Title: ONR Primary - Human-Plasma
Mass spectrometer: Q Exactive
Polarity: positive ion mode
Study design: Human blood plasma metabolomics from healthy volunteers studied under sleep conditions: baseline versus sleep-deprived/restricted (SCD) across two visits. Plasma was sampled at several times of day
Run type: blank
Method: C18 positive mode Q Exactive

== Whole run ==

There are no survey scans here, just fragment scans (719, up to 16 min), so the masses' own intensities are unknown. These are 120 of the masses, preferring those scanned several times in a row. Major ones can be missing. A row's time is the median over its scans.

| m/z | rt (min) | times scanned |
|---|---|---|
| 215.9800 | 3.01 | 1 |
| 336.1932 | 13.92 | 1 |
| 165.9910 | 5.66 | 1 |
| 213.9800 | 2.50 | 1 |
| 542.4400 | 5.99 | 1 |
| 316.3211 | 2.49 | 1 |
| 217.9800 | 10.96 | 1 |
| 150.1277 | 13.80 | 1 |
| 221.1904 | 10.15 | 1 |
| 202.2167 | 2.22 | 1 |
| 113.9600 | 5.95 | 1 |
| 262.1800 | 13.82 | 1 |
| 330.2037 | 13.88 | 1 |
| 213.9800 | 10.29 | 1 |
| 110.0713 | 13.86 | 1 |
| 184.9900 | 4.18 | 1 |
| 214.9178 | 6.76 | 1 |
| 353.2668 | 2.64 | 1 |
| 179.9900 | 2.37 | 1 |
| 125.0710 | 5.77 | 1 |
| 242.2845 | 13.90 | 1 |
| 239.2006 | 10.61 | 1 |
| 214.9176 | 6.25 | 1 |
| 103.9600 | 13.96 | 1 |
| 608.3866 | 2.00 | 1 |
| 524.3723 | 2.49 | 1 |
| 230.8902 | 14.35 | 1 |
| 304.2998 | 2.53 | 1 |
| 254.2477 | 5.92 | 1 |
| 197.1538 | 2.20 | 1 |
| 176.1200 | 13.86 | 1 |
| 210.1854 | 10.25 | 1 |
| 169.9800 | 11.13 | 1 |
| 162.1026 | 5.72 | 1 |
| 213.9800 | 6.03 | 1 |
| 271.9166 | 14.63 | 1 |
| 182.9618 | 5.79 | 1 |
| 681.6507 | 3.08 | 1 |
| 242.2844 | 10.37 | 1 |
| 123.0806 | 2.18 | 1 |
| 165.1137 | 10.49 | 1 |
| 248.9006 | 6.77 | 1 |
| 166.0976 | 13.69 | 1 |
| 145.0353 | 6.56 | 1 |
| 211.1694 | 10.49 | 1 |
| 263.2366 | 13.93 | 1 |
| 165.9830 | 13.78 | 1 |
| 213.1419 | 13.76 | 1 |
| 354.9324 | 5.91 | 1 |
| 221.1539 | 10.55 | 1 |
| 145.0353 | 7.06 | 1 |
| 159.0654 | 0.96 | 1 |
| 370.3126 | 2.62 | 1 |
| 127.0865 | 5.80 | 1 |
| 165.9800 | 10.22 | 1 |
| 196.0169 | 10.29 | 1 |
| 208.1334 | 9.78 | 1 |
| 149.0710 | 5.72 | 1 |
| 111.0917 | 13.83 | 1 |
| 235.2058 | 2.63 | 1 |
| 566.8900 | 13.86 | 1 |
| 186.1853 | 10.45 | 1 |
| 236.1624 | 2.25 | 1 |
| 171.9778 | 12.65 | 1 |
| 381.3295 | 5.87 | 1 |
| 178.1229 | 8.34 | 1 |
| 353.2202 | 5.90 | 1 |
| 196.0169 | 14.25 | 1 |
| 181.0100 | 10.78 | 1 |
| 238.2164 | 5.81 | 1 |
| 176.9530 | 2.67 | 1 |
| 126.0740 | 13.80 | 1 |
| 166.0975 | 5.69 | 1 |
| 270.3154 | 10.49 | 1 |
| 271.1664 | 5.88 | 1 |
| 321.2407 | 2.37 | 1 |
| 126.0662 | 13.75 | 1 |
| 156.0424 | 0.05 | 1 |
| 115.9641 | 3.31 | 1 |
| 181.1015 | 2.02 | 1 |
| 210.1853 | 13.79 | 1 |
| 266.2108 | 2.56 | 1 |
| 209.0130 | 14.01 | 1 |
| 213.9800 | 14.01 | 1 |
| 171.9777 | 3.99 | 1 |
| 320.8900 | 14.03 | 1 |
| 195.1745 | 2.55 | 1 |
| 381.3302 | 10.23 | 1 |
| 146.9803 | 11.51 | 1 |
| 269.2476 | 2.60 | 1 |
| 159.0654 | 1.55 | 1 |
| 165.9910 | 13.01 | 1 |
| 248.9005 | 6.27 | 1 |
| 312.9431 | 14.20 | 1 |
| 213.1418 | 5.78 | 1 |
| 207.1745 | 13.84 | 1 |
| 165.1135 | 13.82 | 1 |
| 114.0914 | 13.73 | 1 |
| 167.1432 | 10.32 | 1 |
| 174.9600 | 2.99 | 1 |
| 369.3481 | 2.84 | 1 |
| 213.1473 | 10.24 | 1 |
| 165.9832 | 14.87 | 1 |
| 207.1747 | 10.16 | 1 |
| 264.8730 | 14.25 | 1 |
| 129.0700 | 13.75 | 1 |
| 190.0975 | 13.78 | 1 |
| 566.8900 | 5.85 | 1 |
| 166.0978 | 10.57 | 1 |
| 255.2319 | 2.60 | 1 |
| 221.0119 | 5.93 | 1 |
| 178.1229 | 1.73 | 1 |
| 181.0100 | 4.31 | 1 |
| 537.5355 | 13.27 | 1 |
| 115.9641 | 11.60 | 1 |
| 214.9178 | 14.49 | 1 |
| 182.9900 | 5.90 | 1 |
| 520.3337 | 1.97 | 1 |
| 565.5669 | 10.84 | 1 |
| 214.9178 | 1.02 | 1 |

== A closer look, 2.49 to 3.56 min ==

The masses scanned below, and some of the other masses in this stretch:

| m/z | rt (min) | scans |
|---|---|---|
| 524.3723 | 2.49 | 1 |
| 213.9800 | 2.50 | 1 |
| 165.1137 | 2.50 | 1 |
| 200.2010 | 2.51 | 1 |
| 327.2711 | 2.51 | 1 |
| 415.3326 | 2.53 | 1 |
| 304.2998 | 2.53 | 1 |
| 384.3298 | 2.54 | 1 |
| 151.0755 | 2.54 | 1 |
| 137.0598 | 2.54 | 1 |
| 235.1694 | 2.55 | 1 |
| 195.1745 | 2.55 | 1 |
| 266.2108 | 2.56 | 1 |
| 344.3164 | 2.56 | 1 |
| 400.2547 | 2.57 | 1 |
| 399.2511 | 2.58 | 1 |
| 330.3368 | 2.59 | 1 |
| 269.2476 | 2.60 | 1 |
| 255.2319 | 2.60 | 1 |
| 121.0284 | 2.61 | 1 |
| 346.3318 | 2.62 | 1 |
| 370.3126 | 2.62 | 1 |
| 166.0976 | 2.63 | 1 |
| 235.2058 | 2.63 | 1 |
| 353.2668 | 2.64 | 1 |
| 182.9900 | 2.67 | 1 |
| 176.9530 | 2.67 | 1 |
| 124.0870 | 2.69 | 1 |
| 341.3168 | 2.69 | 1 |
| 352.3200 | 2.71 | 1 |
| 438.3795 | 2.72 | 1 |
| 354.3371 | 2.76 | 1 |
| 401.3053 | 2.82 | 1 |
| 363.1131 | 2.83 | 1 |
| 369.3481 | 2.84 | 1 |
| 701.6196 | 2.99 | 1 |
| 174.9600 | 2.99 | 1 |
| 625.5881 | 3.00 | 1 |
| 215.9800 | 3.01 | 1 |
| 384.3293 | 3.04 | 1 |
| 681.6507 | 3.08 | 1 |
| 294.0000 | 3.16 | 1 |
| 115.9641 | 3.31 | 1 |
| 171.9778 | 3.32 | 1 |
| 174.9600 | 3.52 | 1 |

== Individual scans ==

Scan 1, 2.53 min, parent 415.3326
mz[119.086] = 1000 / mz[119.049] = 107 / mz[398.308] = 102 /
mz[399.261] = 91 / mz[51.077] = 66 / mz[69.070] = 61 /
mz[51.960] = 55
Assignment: Unknown.

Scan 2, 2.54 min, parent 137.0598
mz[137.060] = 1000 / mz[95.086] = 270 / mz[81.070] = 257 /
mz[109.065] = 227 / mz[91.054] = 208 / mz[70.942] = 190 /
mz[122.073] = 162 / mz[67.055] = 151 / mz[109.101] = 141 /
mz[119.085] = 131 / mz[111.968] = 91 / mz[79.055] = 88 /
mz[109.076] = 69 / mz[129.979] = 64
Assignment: Losses from the precursor: CO to 109.065, CH2O2 to 91.054. The ion is C8H9O2+. A better scan would help confirm this.

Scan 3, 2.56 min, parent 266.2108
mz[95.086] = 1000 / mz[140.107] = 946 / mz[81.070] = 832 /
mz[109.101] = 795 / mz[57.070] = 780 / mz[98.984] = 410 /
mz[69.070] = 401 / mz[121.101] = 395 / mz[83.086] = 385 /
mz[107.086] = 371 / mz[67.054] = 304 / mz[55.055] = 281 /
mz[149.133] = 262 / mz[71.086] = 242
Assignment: Best ion formula, uncertain: C16H28NO2+. Confidence 0.85.

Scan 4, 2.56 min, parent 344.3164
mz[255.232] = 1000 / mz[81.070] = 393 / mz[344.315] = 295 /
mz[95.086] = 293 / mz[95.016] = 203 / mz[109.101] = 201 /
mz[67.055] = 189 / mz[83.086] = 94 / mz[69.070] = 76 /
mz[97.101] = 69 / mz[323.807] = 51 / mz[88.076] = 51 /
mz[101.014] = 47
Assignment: The ion is C20H42NO3+. Confidence 0.99.
Structure candidates for C20H42NO3 [M]+, most likely first:
CCCCCCCCCCCCCC(=O)OCC[N+](C)(C)CCO (in silico) (0.13)
not listed (0.87)

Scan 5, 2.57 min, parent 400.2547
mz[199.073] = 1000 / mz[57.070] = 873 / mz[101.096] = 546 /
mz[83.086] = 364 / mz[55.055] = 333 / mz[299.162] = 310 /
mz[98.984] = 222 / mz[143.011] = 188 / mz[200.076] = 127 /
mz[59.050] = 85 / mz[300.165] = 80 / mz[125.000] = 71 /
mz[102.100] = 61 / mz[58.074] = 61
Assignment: Tentatively Tri(butoxyethyl)phosphate, CCCCOCCOP(=O)(OCCOCCCC)OCCOCCCC (C18H39O7P, [M+H]+). What was isolated is the M+1 isotope of that ion. Confidence 0.63.

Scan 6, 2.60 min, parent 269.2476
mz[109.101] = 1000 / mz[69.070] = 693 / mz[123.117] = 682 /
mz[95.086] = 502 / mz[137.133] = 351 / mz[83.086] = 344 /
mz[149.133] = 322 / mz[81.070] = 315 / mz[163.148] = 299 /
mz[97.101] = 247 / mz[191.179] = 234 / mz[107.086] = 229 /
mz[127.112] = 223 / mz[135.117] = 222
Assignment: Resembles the [M+H]+ spectrum of FA 16:1 (m/z 255.2319); the precursor differs by +CH2. (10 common, 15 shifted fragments) Formula C17H32O2, [M+H]+. Reads as one more CH2 (methylated form or homolog). Treat the relationship as a lead only.

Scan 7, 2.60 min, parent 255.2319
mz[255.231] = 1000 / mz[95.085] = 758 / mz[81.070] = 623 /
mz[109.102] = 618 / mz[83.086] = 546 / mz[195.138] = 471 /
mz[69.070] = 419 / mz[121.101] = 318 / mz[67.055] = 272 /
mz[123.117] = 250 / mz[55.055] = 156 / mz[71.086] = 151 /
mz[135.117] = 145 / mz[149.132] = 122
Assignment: Assigned product ions: 109.102 C8H13+, 95.085 C7H11+, 81.070 C6H9+. The ion is C16H31O2+. Confidence 1.00.

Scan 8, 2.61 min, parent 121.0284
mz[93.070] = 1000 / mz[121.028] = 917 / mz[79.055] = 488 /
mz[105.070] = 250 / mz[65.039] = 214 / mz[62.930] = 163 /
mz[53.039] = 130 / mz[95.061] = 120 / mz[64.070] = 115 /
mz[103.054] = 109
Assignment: The ion is C7H5O2+.

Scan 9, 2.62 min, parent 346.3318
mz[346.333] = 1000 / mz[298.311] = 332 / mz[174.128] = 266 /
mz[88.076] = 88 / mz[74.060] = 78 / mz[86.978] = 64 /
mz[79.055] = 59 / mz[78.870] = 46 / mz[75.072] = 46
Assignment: Tentatively N,N-bis(2-hydroxyethyl)hexadecan-1-amine oxide, CCCCCCCCCCCCCCCC[N+]([O-])(CCO)CCO or a related isomer (C20H43NO3, [M+H]+). Confidence 0.64.

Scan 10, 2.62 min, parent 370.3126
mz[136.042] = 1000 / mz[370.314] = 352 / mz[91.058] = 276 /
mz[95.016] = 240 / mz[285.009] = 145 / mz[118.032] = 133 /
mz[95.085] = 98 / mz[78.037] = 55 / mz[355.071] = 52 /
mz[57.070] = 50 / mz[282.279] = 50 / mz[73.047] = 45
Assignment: No confident match or formula.

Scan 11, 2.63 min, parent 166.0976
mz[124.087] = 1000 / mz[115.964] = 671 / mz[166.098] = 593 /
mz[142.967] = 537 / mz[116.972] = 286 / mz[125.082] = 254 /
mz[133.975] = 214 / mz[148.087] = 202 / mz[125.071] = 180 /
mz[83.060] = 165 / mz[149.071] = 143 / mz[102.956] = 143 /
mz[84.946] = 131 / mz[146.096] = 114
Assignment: Losses from the precursor: NH3 to 149.071, H2O to 148.087, C2H2O to 124.087. Ion C8H12N3O+, likely [M+H]+ of C8H11N3O; structure open.

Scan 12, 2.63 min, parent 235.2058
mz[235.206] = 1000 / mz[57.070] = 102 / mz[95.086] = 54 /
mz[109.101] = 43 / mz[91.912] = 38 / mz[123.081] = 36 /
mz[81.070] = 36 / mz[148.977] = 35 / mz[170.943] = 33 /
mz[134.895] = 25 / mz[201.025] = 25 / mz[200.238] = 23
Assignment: Fragments: 123.081 C8H11O+, 109.101 C8H13+, 95.086 C7H11+, 81.070 C6H9+, 57.070 C4H9+. The ion is C16H27O+. Confidence 0.93.
Structure candidates for C16H26O [M+H]+, most likely first:
C=C1CC2(C)OC3(CC2C(C)C)C(C)CCC13 (0.06)
CC1(C)CCCC2(C)OC23CCC2(C)CC2C13 (0.04)
CCC1CC2CC2(C)C1(C)CCC=C(C)C=O (0.03)
not listed (0.87)

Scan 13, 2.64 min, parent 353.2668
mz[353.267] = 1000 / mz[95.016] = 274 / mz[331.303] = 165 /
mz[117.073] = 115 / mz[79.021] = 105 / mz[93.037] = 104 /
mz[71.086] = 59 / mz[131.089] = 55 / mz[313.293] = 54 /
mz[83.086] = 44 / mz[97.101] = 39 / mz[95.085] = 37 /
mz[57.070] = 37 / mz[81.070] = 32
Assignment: Best ion formula, uncertain: C21H37O4+. This spectrum alone may not be enough to confirm it.

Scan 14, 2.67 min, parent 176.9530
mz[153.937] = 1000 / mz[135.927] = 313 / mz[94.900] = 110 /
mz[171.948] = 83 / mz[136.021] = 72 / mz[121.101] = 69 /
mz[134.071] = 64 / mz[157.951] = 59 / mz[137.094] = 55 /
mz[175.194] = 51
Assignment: Likely inorganic or metal-containing ion. Confidence 0.80.

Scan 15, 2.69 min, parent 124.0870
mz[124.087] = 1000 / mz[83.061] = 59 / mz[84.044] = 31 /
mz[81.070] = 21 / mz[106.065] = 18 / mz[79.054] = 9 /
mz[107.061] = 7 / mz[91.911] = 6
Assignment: Losses from the precursor: NH3 to 107.061. The ion is C6H10N3+.

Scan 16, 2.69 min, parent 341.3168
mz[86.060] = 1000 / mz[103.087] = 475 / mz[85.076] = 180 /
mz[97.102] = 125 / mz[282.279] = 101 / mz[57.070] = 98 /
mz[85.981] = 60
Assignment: Ion C20H41N2O2+, likely [M+H]+ of C20H40N2O2; structure open. Confidence 0.97.
Structure candidates for C20H40N2O2 [M+H]+, most likely first:
CCCCCCCCCCCCCCCC(=O)NCCNC(C)=O (in silico) (0.20)
not listed (0.80)

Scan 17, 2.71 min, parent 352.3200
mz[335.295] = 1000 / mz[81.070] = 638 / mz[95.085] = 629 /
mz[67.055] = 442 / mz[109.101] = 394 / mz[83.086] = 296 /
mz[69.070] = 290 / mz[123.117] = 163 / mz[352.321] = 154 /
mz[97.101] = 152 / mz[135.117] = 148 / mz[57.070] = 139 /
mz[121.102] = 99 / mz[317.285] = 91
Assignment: Assigned ions: 335.295 C22H39O2+, 109.101 C8H13+, 95.085 C7H11+, 83.086 C6H11+, 81.070 C6H9+, 67.055 C5H7+. A weak lead: FA 22:3, C22H38O2, [M+NH4]+. Confidence 0.52.

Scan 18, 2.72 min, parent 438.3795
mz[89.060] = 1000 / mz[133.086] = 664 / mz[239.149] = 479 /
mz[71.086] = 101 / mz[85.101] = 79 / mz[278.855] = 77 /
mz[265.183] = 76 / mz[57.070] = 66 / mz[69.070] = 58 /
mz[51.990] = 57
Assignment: Peaks explained: 239.149 C10H23O6+, 85.101 C6H13+, 71.086 C5H11+, 57.070 C4H9+. Ion C23H52NO6+, likely [M+NH4]+ of C23H48O6; structure open. Confidence 0.88. Likely class: Organooxygen compounds.
Structure candidates for C23H48O6 [M+NH4]+, most likely first:
2-[2-[2-[2-(2-tridecoxyethoxy)ethoxy]ethoxy]ethoxy]ethanol, CCCCCCCCCCCCCOCCOCCOCCOCCOCCO (0.13)
CCCCCCCCCCCC(C)OCCOCCOCCOCCOCCO (in silico) (0.08)
CCCCCCCC(CCCCC)OCCOCCOCCOCCOCCO (0.03)
not listed (0.76)

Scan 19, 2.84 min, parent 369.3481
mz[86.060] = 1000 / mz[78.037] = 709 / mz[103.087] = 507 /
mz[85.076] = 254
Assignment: The ion is C22H45N2O2+. Confidence 0.92.

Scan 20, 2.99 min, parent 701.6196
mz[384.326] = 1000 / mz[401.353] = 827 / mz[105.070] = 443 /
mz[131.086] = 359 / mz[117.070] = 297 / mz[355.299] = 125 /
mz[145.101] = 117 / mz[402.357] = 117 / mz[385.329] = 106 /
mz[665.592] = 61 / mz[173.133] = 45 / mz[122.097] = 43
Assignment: Tentatively CCCCCCC(O)CCCCCCCCCCC(=O)NCc1cccc(CNC(=O)CCCCCCCCCCC(O)CCCCCC)c1 or a related isomer (C44H80N2O4, [M+H]+). Confidence 0.53. Likely class: Fatty Acyls.

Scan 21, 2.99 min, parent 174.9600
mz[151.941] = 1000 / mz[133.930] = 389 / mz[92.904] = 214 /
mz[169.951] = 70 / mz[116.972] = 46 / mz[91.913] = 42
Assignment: Likely inorganic or metal-containing ion. Confidence 0.80.

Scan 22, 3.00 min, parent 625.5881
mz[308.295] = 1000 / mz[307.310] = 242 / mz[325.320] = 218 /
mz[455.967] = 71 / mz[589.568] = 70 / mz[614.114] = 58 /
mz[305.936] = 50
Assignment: Tentatively CCCCCCC(O)CCCCCCCCCCC(=O)NCCNC(=O)CCCCCCCCCCC(O)CCCCCC or a related isomer (C38H76N2O4, [M+H]+). Confidence 0.54.

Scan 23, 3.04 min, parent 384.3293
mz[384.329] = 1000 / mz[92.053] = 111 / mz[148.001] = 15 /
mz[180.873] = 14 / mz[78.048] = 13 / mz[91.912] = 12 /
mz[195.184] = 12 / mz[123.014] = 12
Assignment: Tentative formulas, best first: C23H46NOS+ 0.08.

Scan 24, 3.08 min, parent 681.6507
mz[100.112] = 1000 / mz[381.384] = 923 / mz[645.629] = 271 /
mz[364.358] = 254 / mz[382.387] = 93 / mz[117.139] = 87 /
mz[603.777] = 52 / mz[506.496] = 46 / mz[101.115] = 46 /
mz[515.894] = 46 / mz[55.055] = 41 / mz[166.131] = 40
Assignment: Losses from the precursor: 2 H2O to 645.629. Tentatively CCCCCCC(O)CCCCCCCCCCC(=O)NCCCCCCNC(=O)CCCCCCCCCCC(O)CCCCCC or a related isomer (C42H84N2O4, [M+H]+). Confidence 0.57. Likely class: Fatty Acyls.

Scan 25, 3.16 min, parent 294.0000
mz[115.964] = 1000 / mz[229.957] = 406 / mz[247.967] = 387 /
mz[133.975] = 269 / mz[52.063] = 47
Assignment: Likely inorganic or metal-containing ion. Confidence 0.80.

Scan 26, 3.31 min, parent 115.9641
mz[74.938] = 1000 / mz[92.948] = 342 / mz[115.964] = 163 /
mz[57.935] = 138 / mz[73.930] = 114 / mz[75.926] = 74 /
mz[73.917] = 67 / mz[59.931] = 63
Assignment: Likely inorganic or metal-containing ion. Confidence 0.80.

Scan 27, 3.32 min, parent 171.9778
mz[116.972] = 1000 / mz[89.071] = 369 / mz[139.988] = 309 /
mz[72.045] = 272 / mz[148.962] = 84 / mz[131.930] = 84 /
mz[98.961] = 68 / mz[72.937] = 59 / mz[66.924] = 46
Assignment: No confident match or formula.

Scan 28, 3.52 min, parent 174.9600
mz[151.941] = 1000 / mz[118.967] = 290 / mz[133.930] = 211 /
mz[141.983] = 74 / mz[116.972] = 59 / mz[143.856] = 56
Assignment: Likely inorganic or metal-containing ion. Confidence 0.80.

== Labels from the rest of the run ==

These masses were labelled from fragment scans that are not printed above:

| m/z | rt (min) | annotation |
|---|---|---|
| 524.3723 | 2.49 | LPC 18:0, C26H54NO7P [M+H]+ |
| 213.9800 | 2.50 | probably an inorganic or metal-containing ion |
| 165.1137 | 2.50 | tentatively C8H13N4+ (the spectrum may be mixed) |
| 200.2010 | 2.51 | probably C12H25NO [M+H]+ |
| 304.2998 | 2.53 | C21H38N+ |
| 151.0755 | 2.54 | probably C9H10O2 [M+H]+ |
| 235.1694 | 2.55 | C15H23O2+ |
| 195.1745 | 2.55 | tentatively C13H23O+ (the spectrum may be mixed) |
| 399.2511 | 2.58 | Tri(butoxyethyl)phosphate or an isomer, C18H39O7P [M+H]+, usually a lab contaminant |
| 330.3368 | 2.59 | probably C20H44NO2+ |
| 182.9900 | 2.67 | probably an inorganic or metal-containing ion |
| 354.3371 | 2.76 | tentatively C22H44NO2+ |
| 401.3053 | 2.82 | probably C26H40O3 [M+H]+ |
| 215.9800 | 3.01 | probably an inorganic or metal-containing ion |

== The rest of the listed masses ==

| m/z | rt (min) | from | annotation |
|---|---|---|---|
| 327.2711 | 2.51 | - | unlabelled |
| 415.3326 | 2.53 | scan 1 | unlabelled |
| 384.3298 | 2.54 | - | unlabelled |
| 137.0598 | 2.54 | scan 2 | probably C8H9O2+ |
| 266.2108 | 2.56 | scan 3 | tentatively C16H28NO2+ |
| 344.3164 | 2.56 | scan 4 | C20H42NO3+ |
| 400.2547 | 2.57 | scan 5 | perhaps an isotope peak of C18H40O7P+ |
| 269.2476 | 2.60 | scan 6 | probably C17H32O2 [M+H]+ |
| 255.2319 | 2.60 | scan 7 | C16H31O2+ |
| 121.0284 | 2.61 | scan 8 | probably C7H5O2+ |
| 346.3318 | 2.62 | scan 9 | tentatively N,N-bis(2-hydroxyethyl)hexadecan-1-amine oxide or an isomer, C20H43NO3 [M+H]+, usually a lab contaminant |
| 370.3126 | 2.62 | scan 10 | unlabelled |
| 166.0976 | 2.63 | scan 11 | probably C8H11N3O [M+H]+ |
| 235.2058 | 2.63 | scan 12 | C16H27O+ |
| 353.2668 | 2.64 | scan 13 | tentatively C21H37O4+ |
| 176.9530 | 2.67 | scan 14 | probably an inorganic or metal-containing ion |
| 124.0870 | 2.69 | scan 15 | probably C6H10N3+ |
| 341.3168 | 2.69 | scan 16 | probably C20H40N2O2 [M+H]+ |
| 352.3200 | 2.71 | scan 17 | tentatively FA 22:3, C22H38O2 [M+NH4]+ |
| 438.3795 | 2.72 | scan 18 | probably C23H48O6 [M+NH4]+ |
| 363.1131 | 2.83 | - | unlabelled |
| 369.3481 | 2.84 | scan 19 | C22H45N2O2+ |
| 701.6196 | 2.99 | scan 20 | tentatively CCCCCCC(O)CCCCCCCCCCC(=O)NCc1cccc(CNC(=O)CCCCCCCCCCC(O)CCCCCC)c1 or an isomer, C44H80N2O4 [M+H]+, usually a lab contaminant |
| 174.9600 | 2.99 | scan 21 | probably an inorganic or metal-containing ion |
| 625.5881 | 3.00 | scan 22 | tentatively CCCCCCC(O)CCCCCCCCCCC(=O)NCCNC(=O)CCCCCCCCCCC(O)CCCCCC or an isomer, C38H76N2O4 [M+H]+, usually a lab contaminant |
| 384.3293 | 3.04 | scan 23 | unlabelled |
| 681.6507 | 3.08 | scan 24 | tentatively CCCCCCC(O)CCCCCCCCCCC(=O)NCCCCCCNC(=O)CCCCCCCCCCC(O)CCCCCC or an isomer, C42H84N2O4 [M+H]+, usually a lab contaminant |
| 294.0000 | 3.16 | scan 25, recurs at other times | probably an inorganic or metal-containing ion (perhaps background, or a peak's tail) |
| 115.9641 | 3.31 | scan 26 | probably an inorganic or metal-containing ion |
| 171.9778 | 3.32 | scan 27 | unlabelled |
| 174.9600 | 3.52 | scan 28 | probably an inorganic or metal-containing ion |